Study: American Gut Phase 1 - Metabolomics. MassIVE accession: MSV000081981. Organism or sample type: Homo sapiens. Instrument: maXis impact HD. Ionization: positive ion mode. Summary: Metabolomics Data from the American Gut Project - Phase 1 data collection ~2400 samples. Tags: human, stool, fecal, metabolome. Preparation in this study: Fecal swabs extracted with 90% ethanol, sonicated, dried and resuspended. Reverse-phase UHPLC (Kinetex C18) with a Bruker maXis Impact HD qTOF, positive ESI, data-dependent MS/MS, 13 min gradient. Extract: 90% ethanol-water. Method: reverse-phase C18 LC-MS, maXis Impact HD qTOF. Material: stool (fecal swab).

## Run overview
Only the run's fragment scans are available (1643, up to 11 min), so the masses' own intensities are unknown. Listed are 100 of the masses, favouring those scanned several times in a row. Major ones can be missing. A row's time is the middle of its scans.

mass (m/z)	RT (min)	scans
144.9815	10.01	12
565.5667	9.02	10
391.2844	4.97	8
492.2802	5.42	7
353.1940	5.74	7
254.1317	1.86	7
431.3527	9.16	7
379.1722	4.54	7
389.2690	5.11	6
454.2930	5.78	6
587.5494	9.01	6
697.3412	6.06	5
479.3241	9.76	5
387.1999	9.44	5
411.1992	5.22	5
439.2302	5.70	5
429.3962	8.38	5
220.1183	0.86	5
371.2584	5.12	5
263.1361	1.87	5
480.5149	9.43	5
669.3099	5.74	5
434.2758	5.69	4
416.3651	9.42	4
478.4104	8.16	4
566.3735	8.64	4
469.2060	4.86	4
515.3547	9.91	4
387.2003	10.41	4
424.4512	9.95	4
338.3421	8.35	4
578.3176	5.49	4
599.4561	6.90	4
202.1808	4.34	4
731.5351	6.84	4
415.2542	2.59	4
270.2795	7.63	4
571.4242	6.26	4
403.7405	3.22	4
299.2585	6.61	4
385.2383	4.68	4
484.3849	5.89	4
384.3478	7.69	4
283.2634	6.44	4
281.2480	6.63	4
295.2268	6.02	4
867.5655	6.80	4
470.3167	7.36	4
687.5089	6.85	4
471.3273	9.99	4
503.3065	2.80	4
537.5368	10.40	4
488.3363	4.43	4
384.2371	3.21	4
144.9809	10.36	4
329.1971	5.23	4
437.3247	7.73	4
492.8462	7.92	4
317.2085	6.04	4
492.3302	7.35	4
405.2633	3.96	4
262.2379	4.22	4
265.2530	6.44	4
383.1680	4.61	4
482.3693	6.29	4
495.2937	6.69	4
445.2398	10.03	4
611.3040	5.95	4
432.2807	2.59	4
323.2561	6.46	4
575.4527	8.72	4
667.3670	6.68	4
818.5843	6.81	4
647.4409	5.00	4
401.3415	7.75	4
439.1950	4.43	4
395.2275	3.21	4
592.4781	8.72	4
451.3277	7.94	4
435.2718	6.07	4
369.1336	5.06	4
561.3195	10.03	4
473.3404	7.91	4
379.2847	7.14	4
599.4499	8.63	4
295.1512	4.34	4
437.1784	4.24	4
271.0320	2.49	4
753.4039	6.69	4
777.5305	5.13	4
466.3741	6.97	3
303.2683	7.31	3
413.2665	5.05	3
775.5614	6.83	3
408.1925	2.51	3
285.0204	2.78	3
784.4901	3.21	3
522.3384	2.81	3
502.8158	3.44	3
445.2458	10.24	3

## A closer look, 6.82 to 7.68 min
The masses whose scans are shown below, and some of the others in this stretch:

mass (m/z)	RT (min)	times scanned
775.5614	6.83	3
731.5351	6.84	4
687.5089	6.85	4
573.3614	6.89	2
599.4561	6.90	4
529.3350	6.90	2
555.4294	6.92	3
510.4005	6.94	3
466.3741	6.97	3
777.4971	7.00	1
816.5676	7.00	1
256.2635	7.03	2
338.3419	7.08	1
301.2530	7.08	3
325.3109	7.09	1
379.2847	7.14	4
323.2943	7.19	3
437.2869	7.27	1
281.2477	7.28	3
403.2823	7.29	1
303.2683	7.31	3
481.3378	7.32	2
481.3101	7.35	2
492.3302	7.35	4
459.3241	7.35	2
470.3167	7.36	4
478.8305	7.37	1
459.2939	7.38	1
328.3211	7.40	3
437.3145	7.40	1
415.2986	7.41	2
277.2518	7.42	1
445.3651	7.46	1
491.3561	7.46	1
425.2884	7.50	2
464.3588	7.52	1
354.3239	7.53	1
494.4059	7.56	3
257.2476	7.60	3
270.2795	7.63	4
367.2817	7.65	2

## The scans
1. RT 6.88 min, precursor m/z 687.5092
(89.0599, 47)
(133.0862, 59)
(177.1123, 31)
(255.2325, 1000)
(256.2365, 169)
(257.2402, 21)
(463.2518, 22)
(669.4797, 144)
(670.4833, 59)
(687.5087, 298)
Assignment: Best ion formula, uncertain: C35H73O12+. What was isolated is the M+2 isotope of that ion. (p = 0.66)

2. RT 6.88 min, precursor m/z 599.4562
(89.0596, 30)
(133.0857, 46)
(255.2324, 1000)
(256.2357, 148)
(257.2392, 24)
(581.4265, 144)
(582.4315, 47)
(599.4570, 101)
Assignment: Best ion formula, uncertain: C31H65O10+. What was isolated is the M+2 isotope of that ion. (p = 0.64)

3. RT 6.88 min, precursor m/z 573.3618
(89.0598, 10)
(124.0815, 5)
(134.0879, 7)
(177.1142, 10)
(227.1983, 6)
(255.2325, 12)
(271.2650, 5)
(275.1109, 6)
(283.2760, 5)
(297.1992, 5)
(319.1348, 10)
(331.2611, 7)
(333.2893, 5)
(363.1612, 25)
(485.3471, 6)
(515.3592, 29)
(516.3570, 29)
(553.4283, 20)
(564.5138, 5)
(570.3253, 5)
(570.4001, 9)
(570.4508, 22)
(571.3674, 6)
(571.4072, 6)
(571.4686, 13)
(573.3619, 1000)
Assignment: The ion is C28H54NaO10+. A better scan would help confirm this.

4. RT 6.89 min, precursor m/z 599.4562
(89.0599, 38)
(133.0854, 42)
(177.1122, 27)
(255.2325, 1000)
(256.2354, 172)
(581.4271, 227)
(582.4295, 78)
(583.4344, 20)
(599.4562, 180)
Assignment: Best ion formula, uncertain: C31H65O10+. What was isolated is the M+2 isotope of that ion. (p = 0.53)

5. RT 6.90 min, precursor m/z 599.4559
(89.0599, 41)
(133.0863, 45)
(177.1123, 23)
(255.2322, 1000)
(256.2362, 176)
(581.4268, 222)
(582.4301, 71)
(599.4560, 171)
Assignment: Best ion formula, uncertain: C31H65O10+. What was isolated is the M+2 isotope of that ion. (p = 0.65)

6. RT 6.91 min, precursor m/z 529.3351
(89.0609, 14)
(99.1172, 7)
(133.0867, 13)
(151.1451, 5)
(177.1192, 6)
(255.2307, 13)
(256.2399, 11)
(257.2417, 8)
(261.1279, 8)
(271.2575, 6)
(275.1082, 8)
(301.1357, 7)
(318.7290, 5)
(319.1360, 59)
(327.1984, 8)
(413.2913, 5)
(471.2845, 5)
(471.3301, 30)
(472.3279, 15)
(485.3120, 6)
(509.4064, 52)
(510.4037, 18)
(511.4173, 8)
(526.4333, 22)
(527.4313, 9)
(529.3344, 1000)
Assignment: Best ion formula, uncertain: C26H50NaO9+. A better scan would help confirm this.

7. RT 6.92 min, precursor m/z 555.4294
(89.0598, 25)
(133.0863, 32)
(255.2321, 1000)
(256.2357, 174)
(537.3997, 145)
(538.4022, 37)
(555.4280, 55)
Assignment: Likely formula C29H60O9 ([M+H]+, ion C29H61O9+). What was isolated is the M+2 isotope of that ion. (p = 0.74)

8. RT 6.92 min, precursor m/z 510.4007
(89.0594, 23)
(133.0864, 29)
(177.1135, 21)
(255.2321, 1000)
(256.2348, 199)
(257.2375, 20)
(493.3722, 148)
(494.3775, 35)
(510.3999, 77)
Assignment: Tentatively CCCCCCCCCCCCCC(=O)OCCOCCOCCOCCOCCOCCO or a related isomer (C26H52O8, [M+NH4]+). (p = 0.60). Likely class: Fatty Acyls.
Annotated peaks: 255.2321: C16H31O2+; 493.3722: C26H53O8+; 510.3999: precursor

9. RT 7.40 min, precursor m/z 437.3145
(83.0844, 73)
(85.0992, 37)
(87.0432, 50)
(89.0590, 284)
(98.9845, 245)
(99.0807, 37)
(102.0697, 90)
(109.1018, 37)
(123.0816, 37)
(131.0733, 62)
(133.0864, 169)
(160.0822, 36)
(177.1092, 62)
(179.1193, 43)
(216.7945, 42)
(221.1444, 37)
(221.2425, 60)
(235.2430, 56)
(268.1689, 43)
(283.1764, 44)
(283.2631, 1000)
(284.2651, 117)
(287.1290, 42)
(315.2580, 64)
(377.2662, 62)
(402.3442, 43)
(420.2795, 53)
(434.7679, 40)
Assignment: Best ion formula, uncertain: C28H41N2O2+. A better scan would help confirm this. (p = 0.83).
Annotated peaks: 87.0432: C4H7O2+; 235.2430: C17H31+; 268.1689: C18H22NO+; 283.2631: C18H35O2+

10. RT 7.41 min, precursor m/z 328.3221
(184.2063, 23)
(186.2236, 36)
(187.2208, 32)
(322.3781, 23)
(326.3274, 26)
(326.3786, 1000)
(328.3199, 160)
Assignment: Best ion formula, uncertain: C20H42NO2+. Some main peaks are unassigned, so the spectrum may be mixed.

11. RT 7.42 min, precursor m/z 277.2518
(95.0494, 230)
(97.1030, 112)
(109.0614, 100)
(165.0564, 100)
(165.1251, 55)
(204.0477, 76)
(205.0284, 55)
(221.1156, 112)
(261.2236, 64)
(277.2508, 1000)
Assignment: Best ion formula, uncertain: C19H33O+.

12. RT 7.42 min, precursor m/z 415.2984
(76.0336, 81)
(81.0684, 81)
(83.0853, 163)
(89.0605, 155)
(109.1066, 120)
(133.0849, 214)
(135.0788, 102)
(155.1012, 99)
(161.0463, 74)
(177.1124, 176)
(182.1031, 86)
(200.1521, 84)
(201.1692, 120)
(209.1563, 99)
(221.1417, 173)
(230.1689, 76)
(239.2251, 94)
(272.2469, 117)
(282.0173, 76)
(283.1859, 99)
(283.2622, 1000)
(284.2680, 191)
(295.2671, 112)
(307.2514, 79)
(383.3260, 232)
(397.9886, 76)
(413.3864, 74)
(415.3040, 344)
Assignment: Fragments with one fitting formula: 89.0605 C4H9O2+, 83.0853 C6H11+. Possible markers: 89.0605 (polyethylene glycol unit). No confident formula. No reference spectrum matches.

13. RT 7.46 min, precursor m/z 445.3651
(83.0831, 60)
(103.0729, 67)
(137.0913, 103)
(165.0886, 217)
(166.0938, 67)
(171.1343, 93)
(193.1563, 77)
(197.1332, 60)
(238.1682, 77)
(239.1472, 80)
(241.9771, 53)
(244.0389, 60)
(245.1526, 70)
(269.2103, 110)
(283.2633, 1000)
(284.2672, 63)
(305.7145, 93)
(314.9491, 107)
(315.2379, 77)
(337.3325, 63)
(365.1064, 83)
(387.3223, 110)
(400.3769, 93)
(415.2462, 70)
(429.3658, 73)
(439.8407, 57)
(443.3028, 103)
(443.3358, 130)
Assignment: Best ion formula, uncertain: C29H49O3+. A better scan would help confirm this. (p = 0.90).
Annotated peaks: 197.1332: C15H17+; 245.1526: C16H21O2+; 269.2103: C16H29O3+; 283.2633: C18H35O2+

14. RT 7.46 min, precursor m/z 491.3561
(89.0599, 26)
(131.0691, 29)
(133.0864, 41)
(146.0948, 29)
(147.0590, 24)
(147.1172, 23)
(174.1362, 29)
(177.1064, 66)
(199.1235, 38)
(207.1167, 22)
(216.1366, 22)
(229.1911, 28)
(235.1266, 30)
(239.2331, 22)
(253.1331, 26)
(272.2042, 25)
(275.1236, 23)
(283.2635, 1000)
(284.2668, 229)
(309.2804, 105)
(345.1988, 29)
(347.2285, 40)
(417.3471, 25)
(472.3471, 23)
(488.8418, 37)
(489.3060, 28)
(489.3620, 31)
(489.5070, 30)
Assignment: Tentatively CCCCCCCCCCCCCCCC(=O)OCCOCCOCCOCCOCC(=O)O or a related isomer (C26H50O8, [M+H]+). A better scan would help confirm this. (p = 0.67).
Annotated peaks: 283.2635: C18H35O2+; 309.2804: C20H37O2+

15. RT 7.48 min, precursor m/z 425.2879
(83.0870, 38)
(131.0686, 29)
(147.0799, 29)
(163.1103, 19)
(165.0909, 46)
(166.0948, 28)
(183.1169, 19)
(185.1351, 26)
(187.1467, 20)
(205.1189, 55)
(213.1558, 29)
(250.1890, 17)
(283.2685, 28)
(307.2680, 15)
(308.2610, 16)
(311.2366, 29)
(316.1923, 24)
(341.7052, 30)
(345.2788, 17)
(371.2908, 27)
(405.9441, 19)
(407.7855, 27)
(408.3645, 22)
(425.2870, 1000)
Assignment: Best ion formula, uncertain: C22H42NaO6+. A better scan would help confirm this.

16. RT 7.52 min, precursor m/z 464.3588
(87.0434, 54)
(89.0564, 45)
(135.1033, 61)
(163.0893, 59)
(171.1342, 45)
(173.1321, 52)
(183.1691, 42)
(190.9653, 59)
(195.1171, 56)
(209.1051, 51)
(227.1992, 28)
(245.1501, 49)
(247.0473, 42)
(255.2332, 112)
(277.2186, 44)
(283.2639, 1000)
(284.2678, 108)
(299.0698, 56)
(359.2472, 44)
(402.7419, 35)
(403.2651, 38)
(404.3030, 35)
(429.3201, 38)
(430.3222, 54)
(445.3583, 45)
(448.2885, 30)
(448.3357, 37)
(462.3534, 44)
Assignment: Best ion formula, uncertain: C24H50NO7+. (p = 0.66).
Annotated peaks: 87.0434: C4H7O2+; 173.1321: C13H17+; 195.1171: C15H15+; 255.2332: C16H31O2+; 283.2639: C18H35O2+

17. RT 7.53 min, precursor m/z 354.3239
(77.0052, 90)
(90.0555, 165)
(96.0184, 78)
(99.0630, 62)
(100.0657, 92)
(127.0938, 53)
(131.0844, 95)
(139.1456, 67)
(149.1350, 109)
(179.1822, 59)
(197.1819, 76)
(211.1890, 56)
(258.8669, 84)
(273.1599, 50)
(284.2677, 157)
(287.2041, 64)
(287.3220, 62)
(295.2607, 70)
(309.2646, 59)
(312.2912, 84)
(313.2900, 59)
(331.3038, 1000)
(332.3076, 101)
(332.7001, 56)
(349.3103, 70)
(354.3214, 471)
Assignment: Fragments with one fitting formula: 96.0184 C3H2N3O+, 90.0555 C3H8NO2+. No confident formula. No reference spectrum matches.

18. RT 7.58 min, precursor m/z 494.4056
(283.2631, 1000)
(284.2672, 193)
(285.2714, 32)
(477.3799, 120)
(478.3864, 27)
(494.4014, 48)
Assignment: The ion is C26H56NO7+. Some main peaks are unassigned, so the spectrum may be mixed.

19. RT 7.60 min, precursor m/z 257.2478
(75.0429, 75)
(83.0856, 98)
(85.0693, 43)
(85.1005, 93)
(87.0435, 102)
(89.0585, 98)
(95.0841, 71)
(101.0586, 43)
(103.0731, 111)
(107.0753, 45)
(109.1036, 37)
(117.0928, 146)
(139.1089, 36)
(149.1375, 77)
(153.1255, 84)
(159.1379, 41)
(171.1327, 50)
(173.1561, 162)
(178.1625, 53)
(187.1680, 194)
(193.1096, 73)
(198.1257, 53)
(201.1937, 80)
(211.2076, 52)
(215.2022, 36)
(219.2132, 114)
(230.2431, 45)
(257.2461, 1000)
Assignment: Likely formula C16H32O2 ([M+H]+, ion C16H33O2+).

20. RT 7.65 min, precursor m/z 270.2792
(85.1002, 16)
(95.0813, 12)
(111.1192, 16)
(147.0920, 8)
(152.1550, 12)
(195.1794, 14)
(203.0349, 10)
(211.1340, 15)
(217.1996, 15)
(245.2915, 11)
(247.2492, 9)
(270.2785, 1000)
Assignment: Best ion formula, uncertain: C17H36NO+.

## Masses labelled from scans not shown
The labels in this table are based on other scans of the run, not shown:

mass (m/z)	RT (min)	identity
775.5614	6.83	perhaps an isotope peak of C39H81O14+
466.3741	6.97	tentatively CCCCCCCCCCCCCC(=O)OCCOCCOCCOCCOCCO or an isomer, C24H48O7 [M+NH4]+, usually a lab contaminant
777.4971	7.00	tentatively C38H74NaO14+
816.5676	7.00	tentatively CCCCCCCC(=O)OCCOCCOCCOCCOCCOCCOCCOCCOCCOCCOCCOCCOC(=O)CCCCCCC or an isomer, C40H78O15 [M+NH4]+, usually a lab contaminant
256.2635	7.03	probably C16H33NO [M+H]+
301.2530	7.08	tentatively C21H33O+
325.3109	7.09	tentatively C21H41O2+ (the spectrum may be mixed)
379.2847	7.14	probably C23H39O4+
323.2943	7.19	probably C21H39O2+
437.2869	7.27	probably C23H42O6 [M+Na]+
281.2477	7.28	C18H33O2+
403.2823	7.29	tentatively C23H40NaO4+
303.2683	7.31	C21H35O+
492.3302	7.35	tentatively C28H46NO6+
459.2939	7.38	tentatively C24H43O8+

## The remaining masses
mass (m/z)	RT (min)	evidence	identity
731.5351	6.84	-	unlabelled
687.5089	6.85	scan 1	perhaps an isotope peak of C35H73O12+
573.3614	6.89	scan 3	probably C28H54NaO10+
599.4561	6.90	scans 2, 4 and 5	perhaps an isotope peak of C31H65O10+
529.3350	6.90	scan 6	tentatively C26H50NaO9+
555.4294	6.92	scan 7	perhaps an isotope peak of C29H61O9+
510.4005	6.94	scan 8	tentatively CCCCCCCCCCCCCC(=O)OCCOCCOCCOCCOCCOCCO or an isomer, C26H52O8 [M+NH4]+, usually a lab contaminant
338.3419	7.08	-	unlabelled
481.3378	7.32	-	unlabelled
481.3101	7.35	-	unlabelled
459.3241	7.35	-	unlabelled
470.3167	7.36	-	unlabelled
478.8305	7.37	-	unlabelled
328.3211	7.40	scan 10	tentatively C20H42NO2+ (the spectrum may be mixed)
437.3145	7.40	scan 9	tentatively C28H41N2O2+
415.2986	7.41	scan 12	unlabelled
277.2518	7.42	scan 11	tentatively C19H33O+
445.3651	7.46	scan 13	tentatively C29H49O3+
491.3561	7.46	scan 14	tentatively CCCCCCCCCCCCCCCC(=O)OCCOCCOCCOCCOCC(=O)O or an isomer, C26H50O8 [M+H]+, usually a lab contaminant
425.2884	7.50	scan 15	tentatively C22H42NaO6+
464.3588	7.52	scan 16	tentatively C24H50NO7+
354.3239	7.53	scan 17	unlabelled
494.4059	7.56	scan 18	probably C26H56NO7+ (the spectrum may be mixed)
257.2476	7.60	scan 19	probably C16H32O2 [M+H]+
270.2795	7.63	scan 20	tentatively C17H36NO+
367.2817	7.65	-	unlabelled